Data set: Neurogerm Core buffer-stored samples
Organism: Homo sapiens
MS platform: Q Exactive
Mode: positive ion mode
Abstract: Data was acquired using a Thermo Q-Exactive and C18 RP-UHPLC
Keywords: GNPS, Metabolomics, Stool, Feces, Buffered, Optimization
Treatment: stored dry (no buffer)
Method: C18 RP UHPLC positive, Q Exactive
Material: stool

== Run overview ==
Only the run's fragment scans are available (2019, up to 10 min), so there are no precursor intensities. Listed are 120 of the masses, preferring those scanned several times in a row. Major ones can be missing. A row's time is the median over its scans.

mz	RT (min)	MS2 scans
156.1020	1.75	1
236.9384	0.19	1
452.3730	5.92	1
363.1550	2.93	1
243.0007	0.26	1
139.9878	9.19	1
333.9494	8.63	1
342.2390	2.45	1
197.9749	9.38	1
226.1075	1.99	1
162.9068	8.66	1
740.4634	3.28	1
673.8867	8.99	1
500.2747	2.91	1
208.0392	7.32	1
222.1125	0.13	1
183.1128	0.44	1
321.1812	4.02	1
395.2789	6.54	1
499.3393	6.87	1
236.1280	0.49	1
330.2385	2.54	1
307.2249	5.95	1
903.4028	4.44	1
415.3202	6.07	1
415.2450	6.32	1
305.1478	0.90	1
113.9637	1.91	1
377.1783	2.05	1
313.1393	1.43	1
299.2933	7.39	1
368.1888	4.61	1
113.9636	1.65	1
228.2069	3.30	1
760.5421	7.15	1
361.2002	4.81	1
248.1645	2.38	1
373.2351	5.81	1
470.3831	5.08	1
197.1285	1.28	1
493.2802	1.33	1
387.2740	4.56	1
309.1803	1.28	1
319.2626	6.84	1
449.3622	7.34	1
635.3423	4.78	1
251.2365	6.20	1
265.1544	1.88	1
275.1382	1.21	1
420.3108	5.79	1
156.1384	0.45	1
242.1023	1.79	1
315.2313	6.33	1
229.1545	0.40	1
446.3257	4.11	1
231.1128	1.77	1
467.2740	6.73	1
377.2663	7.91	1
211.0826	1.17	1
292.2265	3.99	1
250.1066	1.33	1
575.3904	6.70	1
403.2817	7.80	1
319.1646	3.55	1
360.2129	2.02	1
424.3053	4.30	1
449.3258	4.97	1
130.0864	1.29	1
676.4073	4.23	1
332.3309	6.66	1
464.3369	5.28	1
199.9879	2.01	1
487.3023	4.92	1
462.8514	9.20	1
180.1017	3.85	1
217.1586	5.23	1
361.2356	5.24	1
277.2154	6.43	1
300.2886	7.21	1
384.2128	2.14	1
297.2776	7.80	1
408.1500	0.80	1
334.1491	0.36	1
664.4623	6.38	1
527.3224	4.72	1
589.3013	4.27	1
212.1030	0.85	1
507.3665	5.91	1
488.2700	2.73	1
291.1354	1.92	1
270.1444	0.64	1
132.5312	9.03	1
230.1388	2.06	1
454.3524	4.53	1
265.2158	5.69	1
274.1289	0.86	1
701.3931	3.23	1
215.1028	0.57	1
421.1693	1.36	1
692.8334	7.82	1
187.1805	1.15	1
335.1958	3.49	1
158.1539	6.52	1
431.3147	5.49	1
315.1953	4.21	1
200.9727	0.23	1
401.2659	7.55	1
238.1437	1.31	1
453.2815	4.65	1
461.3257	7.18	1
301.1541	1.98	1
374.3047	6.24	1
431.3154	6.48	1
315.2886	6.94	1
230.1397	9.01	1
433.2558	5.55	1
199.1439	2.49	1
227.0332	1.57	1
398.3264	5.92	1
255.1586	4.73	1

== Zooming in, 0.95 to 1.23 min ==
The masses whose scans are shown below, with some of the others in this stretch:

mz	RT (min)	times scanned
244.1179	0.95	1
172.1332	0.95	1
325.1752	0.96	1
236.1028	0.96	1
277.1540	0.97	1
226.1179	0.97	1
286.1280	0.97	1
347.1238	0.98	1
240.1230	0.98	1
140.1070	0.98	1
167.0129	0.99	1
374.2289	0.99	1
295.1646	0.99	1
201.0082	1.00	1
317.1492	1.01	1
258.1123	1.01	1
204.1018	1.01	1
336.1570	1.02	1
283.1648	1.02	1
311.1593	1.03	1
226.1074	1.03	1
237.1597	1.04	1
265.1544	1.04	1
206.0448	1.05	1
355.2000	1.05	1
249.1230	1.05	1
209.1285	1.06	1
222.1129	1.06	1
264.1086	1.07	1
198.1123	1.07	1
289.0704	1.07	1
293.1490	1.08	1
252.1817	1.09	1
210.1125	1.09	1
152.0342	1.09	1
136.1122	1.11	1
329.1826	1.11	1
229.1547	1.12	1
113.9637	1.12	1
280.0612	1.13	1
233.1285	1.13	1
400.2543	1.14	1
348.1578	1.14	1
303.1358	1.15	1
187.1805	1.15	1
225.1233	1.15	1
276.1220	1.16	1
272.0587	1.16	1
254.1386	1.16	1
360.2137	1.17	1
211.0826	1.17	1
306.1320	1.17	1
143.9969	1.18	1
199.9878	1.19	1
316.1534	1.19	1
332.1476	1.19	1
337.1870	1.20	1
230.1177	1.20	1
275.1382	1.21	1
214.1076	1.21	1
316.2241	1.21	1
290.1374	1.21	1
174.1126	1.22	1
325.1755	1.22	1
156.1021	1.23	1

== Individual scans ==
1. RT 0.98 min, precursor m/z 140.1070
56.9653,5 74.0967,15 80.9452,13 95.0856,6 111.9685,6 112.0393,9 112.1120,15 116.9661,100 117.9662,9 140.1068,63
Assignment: Best ion formula, uncertain: C8H14NO+.

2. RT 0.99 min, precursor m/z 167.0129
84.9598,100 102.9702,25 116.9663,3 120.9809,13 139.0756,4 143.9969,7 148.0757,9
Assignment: Likely inorganic or metal-containing ion. Confidence 0.80.

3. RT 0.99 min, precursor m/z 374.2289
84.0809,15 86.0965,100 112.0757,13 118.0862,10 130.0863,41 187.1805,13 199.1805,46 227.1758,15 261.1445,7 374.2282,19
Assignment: C17H32N3O6+; most likely C17H31N3O6 as [M+H]+. No structure assigned. Confidence 0.94.
Peaks: 374.2282 C17H32N3O6+ (precursor); 261.1445 C11H21N2O5+ (loss of C6H11NO); 227.1758 C12H23N2O2+ (loss of C5H9NO4); 199.1805 C11H23N2O+ (loss of C6H9NO5); 187.1805 C10H23N2O+ (loss of C7H9NO5); 130.0863 C6H12NO2+; 118.0862 C5H12NO2+; 112.0757 C6H10NO+; 86.0965 C5H12N+; 84.0809 C5H10N+
Possible structures for C17H31N3O6 [M+H]+ (probability): Ile-Ile-Glu, CCC(C)C(N)C(=O)NC(C(=O)NC(CCC(=O)O)C(=O)O)C(C)CC, p=6%; Leu-Leu-Glu, CC(C)CC(N)C(=O)NC(CC(C)C)C(=O)NC(CCC(=O)O)C(=O)O, p=6%; Ile-Leu-Glu, CCC(C)C(N)C(=O)NC(CC(C)C)C(=O)NC(CCC(=O)O)C(=O)O, p=5%; something else, p=83%

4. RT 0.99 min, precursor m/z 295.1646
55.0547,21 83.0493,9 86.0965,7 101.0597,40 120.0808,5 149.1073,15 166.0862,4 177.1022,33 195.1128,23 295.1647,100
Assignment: Ion formula C15H23N2O4+; adduct and structure open. Confidence 0.95.
Peaks: 295.1647 C15H23N2O4+ (precursor); 195.1128 C10H15N2O2+ (loss of C5H8O2); 177.1022 C10H13N2O+ (loss of C5H10O3); 166.0862 C9H12NO2+ (loss of C6H11NO2); 149.1073 C9H13N2+ (loss of C6H10O4); 120.0808 C8H10N+ (loss of C7H13NO4); 101.0597 C5H9O2+ (loss of C10H14N2O2); 86.0965 C5H12N+; 83.0493 C5H7O+; 55.0547 C4H7+

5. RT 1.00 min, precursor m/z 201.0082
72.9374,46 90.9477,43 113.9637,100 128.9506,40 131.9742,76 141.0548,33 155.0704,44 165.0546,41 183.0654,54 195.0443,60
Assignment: Reads as iron adduct ion (FeC7H10N2Na+). Confidence 0.96.

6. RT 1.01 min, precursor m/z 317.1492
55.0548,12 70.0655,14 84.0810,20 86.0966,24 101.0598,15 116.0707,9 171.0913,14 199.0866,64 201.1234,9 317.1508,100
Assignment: Best ion formula, uncertain: C17H21N2O4+. This spectrum alone may not be enough to confirm it. Confidence 0.59.
Peaks: 317.1508 C17H21N2O4+ (precursor); 201.1234 C9H17N2O3+ (loss of C8H4O); 199.0866 C12H11N2O+ (loss of C5H10O3); 171.0913 C11H11N2+ (loss of C6H10O4); 116.0707 C5H10NO2+; 101.0598 C5H9O2+; 86.0966 C5H12N+; 84.0810 C5H10N+; 70.0655 C4H8N+; 55.0548 C4H7+

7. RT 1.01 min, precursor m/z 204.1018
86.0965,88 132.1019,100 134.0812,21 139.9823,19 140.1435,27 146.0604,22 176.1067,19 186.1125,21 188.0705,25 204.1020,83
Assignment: Best ion formula, uncertain: C12H14NO2+.

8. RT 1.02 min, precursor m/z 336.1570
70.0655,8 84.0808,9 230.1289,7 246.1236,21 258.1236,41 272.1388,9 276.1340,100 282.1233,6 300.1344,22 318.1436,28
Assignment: Best ion formula, uncertain: C13H26N3O5S+. A better scan would help confirm this.

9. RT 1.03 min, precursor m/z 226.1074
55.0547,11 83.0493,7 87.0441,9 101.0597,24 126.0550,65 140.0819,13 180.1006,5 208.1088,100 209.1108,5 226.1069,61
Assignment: Best ion formula, uncertain: C11H16NO4+.

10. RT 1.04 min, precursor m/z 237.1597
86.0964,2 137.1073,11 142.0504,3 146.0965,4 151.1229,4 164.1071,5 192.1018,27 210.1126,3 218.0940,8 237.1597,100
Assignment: Best ion formula, uncertain: C13H21N2O2+. Confidence 0.82.
Peaks: 237.1597 C13H21N2O2+ (precursor); 192.1018 C11H14NO2+ (loss of C2H7N); 164.1071 C10H14NO+ (loss of C3H7NO); 151.1229 C9H15N2+ (loss of C4H6O2); 146.0965 C10H12N+ (loss of C3H9NO2); 137.1073 C8H13N2+ (loss of C5H8O2); 86.0964 C5H12N+ (loss of C8H9NO2)

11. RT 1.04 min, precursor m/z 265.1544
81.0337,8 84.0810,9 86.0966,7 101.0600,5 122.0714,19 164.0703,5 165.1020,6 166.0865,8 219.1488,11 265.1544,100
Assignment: C14H21N2O3+; most likely C14H20N2O3 as [M+H]+. No structure assigned. Confidence 0.82.
Peaks: 265.1544 C14H21N2O3+ (precursor); 219.1488 C13H19N2O+ (loss of CH2O2); 166.0865 C9H12NO2+ (loss of C5H9NO); 165.1020 C9H13N2O+ (loss of C5H8O2); 164.0703 C9H10NO2+ (loss of C5H11NO); 101.0600 C5H9O2+ (loss of C9H12N2O); 86.0966 C5H12N+ (loss of C9H9NO3); 84.0810 C5H10N+ (loss of C9H11NO3); 81.0337 C5H5O+ (loss of C9H16N2O2)

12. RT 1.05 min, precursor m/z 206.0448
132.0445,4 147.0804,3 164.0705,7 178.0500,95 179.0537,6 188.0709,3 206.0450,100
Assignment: Likely xanthurenic acid, O=C(O)c1cc(O)c2cccc(O)c2n1 (C10H7NO4, [M+H]+). Confidence 0.72. Likely class: Quinolines and derivatives.
Peaks: 206.0450 C10H8NO4+ (precursor); 178.0500 C9H8NO3+ (loss of CO)
Possible structures for C10H7NO4 [M+H]+ (probability): xanthurenic acid, O=C(O)c1cc(O)c2cccc(O)c2n1, p=72%; something else, p=28%

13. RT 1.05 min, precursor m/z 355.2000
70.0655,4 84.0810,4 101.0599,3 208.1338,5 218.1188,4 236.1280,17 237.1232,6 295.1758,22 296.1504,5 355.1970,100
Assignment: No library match. No formula scored well. Fragments with one fitting formula: 101.0599 C5H9O2+, 84.0810 C5H10N+, 70.0655 C4H8N+. Commonly read as 84.0810 (lysine or pipecolate immonium), 70.0655 (proline immonium), though other structures fit.

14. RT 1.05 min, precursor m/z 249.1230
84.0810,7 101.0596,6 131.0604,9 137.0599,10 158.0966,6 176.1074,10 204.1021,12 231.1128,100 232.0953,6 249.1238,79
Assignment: Ion formula C13H17N2O3+; adduct and structure open. Confidence 0.97.
Peaks: 249.1238 C13H17N2O3+ (precursor); 231.1128 C13H15N2O2+ (loss of H2O); 204.1021 C12H14NO2+ (loss of CH3NO); 176.1074 C11H14NO+ (loss of C2H3NO2); 158.0966 C11H12N+ (loss of C2H5NO3); 137.0599 C8H9O2+ (loss of C5H8N2O); 131.0604 C8H7N2+ (loss of C5H10O3); 101.0596 C5H9O2+ (loss of C8H8N2O); 84.0810 C5H10N+ (loss of C8H7NO3)

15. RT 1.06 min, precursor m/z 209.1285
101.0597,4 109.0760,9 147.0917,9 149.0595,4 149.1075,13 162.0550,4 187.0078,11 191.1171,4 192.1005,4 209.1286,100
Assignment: Ion formula C11H17N2O2+; adduct and structure open. Confidence 0.98.
Peaks: 209.1286 C11H17N2O2+ (precursor); 191.1171 C11H15N2O+ (loss of H2O); 149.1075 C9H13N2+ (loss of C2H4O2); 149.0595 C9H9O2+ (loss of C2H8N2); 147.0917 C9H11N2+ (loss of C2H6O2); 109.0760 C6H9N2+ (loss of C5H8O2); 101.0597 C5H9O2+ (loss of C6H8N2)

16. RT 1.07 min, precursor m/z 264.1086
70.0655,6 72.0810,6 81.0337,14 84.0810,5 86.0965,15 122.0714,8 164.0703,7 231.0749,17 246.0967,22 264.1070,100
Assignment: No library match. No formula scored well. Fragments with one fitting formula: 86.0965 C5H12N+, 84.0810 C5H10N+, 81.0337 C5H5O+, 72.0810 C4H10N+, 70.0655 C4H8N+. Commonly read as 86.0965 (leucine or isoleucine immonium), 84.0810 (lysine or pipecolate immonium), 70.0655 (proline immonium), though other structures fit.

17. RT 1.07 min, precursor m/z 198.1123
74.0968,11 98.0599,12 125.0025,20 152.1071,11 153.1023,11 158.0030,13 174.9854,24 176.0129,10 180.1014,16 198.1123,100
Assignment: Ion formula C10H16NO3+; adduct and structure open. Confidence 0.93.
Peaks: 198.1123 C10H16NO3+ (precursor); 180.1014 C10H14NO2+ (loss of H2O); 152.1071 C9H14NO+ (loss of CH2O2); 98.0599 C5H8NO+ (loss of C5H8O2); 74.0968 C4H12N+ (loss of C6H4O3)

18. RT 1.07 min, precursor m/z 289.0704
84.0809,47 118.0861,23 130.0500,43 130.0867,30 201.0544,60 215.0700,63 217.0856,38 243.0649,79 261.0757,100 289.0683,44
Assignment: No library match. No formula scored well. Neutral losses: CO to 261.0757, CH2O2 to 243.0649, C2H2O3 to 215.0700. Fragments with one fitting formula: 130.0867 C6H12NO2+, 130.0500 C5H8NO3+, 118.0861 C5H12NO2+, 84.0809 C5H10N+. Commonly read as 84.0809 (lysine or pipecolate immonium), though other structures fit.

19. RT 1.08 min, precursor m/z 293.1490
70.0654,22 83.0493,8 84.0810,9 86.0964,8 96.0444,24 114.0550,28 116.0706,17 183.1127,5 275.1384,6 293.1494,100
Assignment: Best ion formula, uncertain: C15H21N2O4+. A better scan would help confirm this. Confidence 0.82.
Peaks: 293.1494 C15H21N2O4+ (precursor); 275.1384 C15H19N2O3+ (loss of H2O); 183.1127 C9H15N2O2+ (loss of C6H6O2); 116.0706 C5H10NO2+ (loss of C10H11NO2); 114.0550 C5H8NO2+ (loss of C10H13NO2); 96.0444 C5H6NO+ (loss of C10H15NO3); 86.0964 C5H12N+; 84.0810 C5H10N+; 83.0493 C5H7O+; 70.0654 C4H8N+

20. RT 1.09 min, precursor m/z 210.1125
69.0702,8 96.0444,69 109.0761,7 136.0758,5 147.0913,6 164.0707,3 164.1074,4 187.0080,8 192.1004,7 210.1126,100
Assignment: Ion formula C11H16NO3+; adduct and structure open. Confidence 0.94.
Peaks: 210.1126 C11H16NO3+ (precursor); 164.1074 C10H14NO+ (loss of CH2O2); 164.0707 C9H10NO2+ (loss of C2H6O); 136.0758 C8H10NO+ (loss of C3H6O2); 96.0444 C5H6NO+ (loss of C6H10O2); 69.0702 C5H9+ (loss of C6H7NO3)
Possible structures for C11H15NO3 [M+H]+ (probability): CCC(C)C(C(=O)O)n1ccccc1=O (in silico), p=15%; 2-(2-formylpyrrol-1-yl)-3-methylpentanoic acid, CCC(C)C(C(=O)O)n1cccc1C=O, p=5%; something else, p=80%

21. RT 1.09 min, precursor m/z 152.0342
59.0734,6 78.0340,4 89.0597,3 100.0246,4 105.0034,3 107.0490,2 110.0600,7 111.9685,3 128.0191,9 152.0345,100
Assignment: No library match. No formula scored well. Neutral losses: C2H2O3 to 78.0340. Fragments with one fitting formula: 89.0597 C4H9O2+, 78.0340 C5H4N+. Commonly read as 89.0597 (polyethylene glycol unit), though other structures fit.

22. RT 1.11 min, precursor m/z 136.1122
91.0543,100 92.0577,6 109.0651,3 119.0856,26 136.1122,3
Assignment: Ion formula C9H14N+; adduct and structure open. Confidence 1.00. Likely class: Benzene and substituted derivatives.
Peaks: 136.1122 C9H14N+ (precursor); 119.0856 C9H11+ (loss of NH3); 91.0543 C7H7+ (loss of C2H7N)

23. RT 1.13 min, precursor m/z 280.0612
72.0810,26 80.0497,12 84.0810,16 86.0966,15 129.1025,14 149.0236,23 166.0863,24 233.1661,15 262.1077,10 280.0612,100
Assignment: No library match. Ranked ion formulas (unconfirmed): C10H16Cl2N3O2+ 0.08. Fragments with one fitting formula: 129.1025 C6H13N2O+, 86.0966 C5H12N+, 84.0810 C5H10N+, 80.0497 C5H6N+, 72.0810 C4H10N+. Commonly read as 86.0966 (leucine or isoleucine immonium), 84.0810 (lysine or pipecolate immonium), though other structures fit.

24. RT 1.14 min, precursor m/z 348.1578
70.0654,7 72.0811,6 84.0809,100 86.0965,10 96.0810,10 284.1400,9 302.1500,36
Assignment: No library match. No formula scored well. Fragments with one fitting formula: 96.0810 C6H10N+, 86.0965 C5H12N+, 84.0809 C5H10N+, 72.0811 C4H10N+, 70.0654 C4H8N+. Commonly read as 84.0809 (lysine or pipecolate immonium), though other structures fit.

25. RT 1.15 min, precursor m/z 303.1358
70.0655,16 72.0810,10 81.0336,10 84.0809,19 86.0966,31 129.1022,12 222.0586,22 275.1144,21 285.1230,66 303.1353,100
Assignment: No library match. No formula scored well. Fragments with one fitting formula: 86.0966 C5H12N+, 84.0809 C5H10N+, 81.0336 C5H5O+, 72.0810 C4H10N+, 70.0655 C4H8N+. Commonly read as 86.0966 (leucine or isoleucine immonium), 84.0809 (lysine or pipecolate immonium), 70.0655 (proline immonium), though other structures fit.

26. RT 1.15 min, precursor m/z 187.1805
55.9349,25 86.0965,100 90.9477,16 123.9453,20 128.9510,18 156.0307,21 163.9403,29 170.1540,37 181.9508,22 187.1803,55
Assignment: C10H23N2O+; most likely C10H22N2O as [M+H]+. No structure assigned.

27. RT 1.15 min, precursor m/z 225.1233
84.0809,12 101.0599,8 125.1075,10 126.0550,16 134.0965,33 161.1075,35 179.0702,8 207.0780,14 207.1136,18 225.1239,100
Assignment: Ion formula C11H17N2O3+; adduct and structure open. Confidence 0.98.
Peaks: 225.1239 C11H17N2O3+ (precursor); 207.1136 C11H15N2O2+ (loss of H2O); 179.0702 C10H11O3+ (loss of CH6N2); 161.1075 C10H13N2+ (loss of CH2O2 + H2O); 134.0965 C9H12N+ (loss of C2H5NO3); 126.0550 C6H8NO2+ (loss of C5H9NO); 125.1075 C7H13N2+ (loss of C4H4O3); 101.0599 C5H9O2+ (loss of C6H8N2O); 84.0809 C5H10N+ (loss of C6H7NO3)

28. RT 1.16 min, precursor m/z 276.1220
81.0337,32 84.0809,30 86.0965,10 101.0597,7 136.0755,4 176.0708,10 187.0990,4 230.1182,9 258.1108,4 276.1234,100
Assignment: C15H18NO4+; most likely C15H17NO4 as [M+H]+. No structure assigned. Confidence 0.79.
Peaks: 276.1234 C15H18NO4+ (precursor); 230.1182 C14H16NO2+ (loss of CH2O2); 187.0990 C12H13NO+•; 176.0708 C10H10NO2+ (loss of C5H8O2); 136.0755 C8H10NO+ (loss of C7H8O3); 101.0597 C5H9O2+ (loss of C10H9NO2); 86.0965 C5H12N+ (loss of C10H6O4); 84.0809 C5H10N+ (loss of C10H8O4); 81.0337 C5H5O+ (loss of C10H13NO3)

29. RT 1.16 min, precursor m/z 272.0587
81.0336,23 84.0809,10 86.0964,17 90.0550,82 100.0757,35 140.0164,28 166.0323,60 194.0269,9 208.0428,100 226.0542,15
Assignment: C11H14NO5S+; most likely C11H13NO5S as [M+H]+. No structure assigned. Confidence 0.80.
Peaks: 226.0542 C10H12NO3S+ (loss of CH2O2); 208.0428 C10H10NO2S+ (loss of CH2O2 + H2O); 194.0269 C9H8NO2S+ (loss of C2H6O3); 166.0323 C8H8NOS+ (loss of C3H6O4); 140.0164 C6H6NOS+ (loss of C5H8O4); 100.0757 C5H10NO+ (loss of C6H4O4S); 90.0550 C3H8NO2+ (loss of C8H6O3S); 84.0809 C5H10N+ (loss of C6H4O5S); 81.0336 C5H5O+ (loss of C6H9NO4S)

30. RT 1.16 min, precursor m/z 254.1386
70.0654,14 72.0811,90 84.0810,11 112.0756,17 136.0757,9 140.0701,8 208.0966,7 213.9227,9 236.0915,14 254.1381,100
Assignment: C13H20NO4+; most likely C13H19NO4 as [M+H]+. No structure assigned. Confidence 0.76.
Peaks: 254.1381 C13H20NO4+ (precursor); 208.0966 C11H14NO3+ (loss of C2H6O); 140.0701 C7H10NO2+ (loss of C6H10O2); 136.0757 C8H10NO+ (loss of C5H10O3); 112.0756 C6H10NO+ (loss of C7H10O3); 84.0810 C5H10N+ (loss of C8H10O4); 72.0811 C4H10N+ (loss of C9H10O4); 70.0654 C4H8N+ (loss of C9H12O4)

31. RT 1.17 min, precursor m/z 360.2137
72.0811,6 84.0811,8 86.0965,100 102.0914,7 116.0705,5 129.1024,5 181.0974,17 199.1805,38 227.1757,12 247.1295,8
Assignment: C16H30N3O6+; most likely C16H29N3O6 as [M+H]+. No structure assigned. Confidence 0.97.
Peaks: 247.1295 C10H19N2O5+ (loss of C6H11NO); 227.1757 C12H23N2O2+ (loss of C4H7NO4); 199.1805 C11H23N2O+ (loss of C5H7NO5); 181.0974 C9H13N2O2+ (loss of C7H17NO4); 129.1024 C6H13N2O+; 116.0705 C5H10NO2+; 102.0914 C5H12NO+; 86.0965 C5H12N+; 84.0811 C5H10N+; 72.0811 C4H10N+
Possible structures for C16H29N3O6 [M+H]+ (probability): Ile-Ile-Asp, CCC(C)C(N)C(=O)NC(C(=O)NC(CC(=O)O)C(=O)O)C(C)CC, p=11%; Ile-Leu-Asp, CCC(C)C(N)C(=O)NC(CC(C)C)C(=O)NC(CC(=O)O)C(=O)O, p=9%; Leu-Ile-Asp, CCC(C)C(NC(=O)C(N)CC(C)C)C(=O)NC(CC(=O)O)C(=O)O, p=8%; Leu-Leu-Asp, CC(C)CC(N)C(=O)NC(CC(C)C)C(=O)NC(CC(=O)O)C(=O)O, p=6%; something else, p=66%

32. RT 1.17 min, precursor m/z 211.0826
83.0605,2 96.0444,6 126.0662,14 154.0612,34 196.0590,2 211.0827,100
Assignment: Likely 1,3,7-trimethyluric acid, Cn1c(=O)c2c(nc(O)n2C)n(C)c1=O (C8H10N4O3, [M+H]+). Confidence 0.84. Likely class: Imidazopyrimidines.
Peaks: 211.0827 C8H11N4O3+ (precursor); 154.0612 C6H8N3O2+ (loss of C2H3NO); 126.0662 C5H8N3O+ (loss of C3H3NO2); 96.0444 C5H6NO+ (loss of C3H5N3O2); 83.0605 C4H7N2+ (loss of C4H4N2O3)
Possible structures for C8H10N4O3 [M+H]+ (probability): 1,3,7-trimethyluric acid, Cn1c(=O)c2c(nc(O)n2C)n(C)c1=O, p=84%; 1,7,9-trimethyl-3H-purine-2,6,8-trione, Cn1c(=O)[nH]c2c(c1=O)n(C)c(=O)n2C, p=4%; something else, p=12%

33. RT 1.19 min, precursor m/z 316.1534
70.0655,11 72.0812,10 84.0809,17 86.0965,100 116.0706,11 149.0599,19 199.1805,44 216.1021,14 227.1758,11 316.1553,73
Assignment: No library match. No formula scored well. Fragments with one fitting formula: 116.0706 C5H10NO2+, 86.0965 C5H12N+, 84.0809 C5H10N+, 72.0812 C4H10N+, 70.0655 C4H8N+. Commonly read as 86.0965 (leucine or isoleucine immonium), 84.0809 (lysine or pipecolate immonium), though other structures fit.

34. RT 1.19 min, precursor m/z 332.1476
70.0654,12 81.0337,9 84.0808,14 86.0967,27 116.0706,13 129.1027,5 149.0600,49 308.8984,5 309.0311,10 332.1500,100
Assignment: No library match. Ranked ion formulas (unconfirmed): C18H22NO5+ 0.15. Fragments with one fitting formula: 129.1027 C6H13N2O+, 116.0706 C5H10NO2+, 86.0967 C5H12N+, 84.0808 C5H10N+, 81.0337 C5H5O+, 70.0654 C4H8N+. Commonly read as 86.0967 (leucine or isoleucine immonium), 84.0808 (lysine or pipecolate immonium), 70.0654 (proline immonium), though other structures fit.

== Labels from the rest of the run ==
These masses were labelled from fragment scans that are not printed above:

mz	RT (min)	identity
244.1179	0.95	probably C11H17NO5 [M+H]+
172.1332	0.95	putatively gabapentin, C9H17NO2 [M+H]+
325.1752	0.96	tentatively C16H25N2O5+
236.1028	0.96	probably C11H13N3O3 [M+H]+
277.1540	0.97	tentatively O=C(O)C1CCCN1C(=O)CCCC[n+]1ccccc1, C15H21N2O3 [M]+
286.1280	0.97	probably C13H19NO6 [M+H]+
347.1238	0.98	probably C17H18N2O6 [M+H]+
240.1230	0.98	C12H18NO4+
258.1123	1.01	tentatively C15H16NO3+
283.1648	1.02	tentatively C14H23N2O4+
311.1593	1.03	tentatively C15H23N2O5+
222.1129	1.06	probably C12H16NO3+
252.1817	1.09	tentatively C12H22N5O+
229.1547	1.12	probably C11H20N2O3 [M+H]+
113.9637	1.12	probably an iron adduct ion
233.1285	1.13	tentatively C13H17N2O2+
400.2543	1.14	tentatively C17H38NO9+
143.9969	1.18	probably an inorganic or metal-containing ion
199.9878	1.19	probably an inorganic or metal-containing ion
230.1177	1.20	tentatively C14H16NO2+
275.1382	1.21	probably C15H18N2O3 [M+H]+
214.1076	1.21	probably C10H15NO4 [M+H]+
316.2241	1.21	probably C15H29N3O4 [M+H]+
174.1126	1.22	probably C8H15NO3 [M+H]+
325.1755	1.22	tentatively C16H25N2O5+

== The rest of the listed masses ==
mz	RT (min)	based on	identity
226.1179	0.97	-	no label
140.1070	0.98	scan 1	tentatively C8H14NO+
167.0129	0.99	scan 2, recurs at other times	probably an inorganic or metal-containing ion (perhaps background, or a peak's tail)
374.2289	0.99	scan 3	probably C17H31N3O6 [M+H]+
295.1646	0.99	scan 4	C15H23N2O4+
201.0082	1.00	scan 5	probably an iron adduct ion
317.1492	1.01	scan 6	tentatively C17H21N2O4+
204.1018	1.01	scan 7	tentatively C12H14NO2+
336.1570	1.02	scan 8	tentatively C13H26N3O5S+
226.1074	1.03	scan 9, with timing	probably [M+H-H2O]+ of the molecule that gives 244.1179 (C11H17NO5)
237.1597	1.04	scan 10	tentatively C13H21N2O2+
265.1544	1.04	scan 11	probably C14H20N2O3 [M+H]+
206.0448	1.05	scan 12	likely xanthurenic acid, C10H7NO4 [M+H]+
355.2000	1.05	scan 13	no label
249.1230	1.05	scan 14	C13H17N2O3+
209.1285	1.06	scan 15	C11H17N2O2+
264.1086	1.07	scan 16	no label
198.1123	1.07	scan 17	C10H16NO3+
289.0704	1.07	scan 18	no label
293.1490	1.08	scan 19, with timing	probably [M+NH4]+ of the molecule that gives 276.1220 (C15H17NO4)
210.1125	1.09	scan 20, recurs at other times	C11H16NO3+ (perhaps background, or a peak's tail)
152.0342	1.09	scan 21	no label
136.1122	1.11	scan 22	C9H14N+
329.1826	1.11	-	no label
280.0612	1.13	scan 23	no label
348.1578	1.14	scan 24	no label
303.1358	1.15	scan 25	no label
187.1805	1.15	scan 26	probably C10H22N2O [M+H]+
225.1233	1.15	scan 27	C11H17N2O3+
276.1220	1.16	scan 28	probably C15H17NO4 [M+H]+
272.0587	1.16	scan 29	probably C11H13NO5S [M+H]+
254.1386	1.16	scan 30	probably C13H19NO4 [M+H]+
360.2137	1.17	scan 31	probably C16H29N3O6 [M+H]+
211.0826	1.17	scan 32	likely 1,3,7-trimethyluric acid, C8H10N4O3 [M+H]+
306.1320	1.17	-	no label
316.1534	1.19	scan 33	no label
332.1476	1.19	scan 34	no label
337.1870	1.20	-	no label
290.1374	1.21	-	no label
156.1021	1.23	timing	probably [M+H-H2O]+ of the molecule that gives 174.1126 (C8H15NO3)

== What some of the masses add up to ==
- At 0.95 min, 2 masses probably come from one molecule, C11H17NO5: 244.1179 [M+H]+ and 226.1074 [M+H-H2O]+.
- At 1.16 min, 2 masses probably come from one molecule, C15H17NO4: 276.1220 [M+H]+ and 293.1490 [M+NH4]+.
- At 1.22 min, 2 masses probably come from one molecule, C8H15NO3: 174.1126 [M+H]+ and 156.1021 [M+H-H2O]+.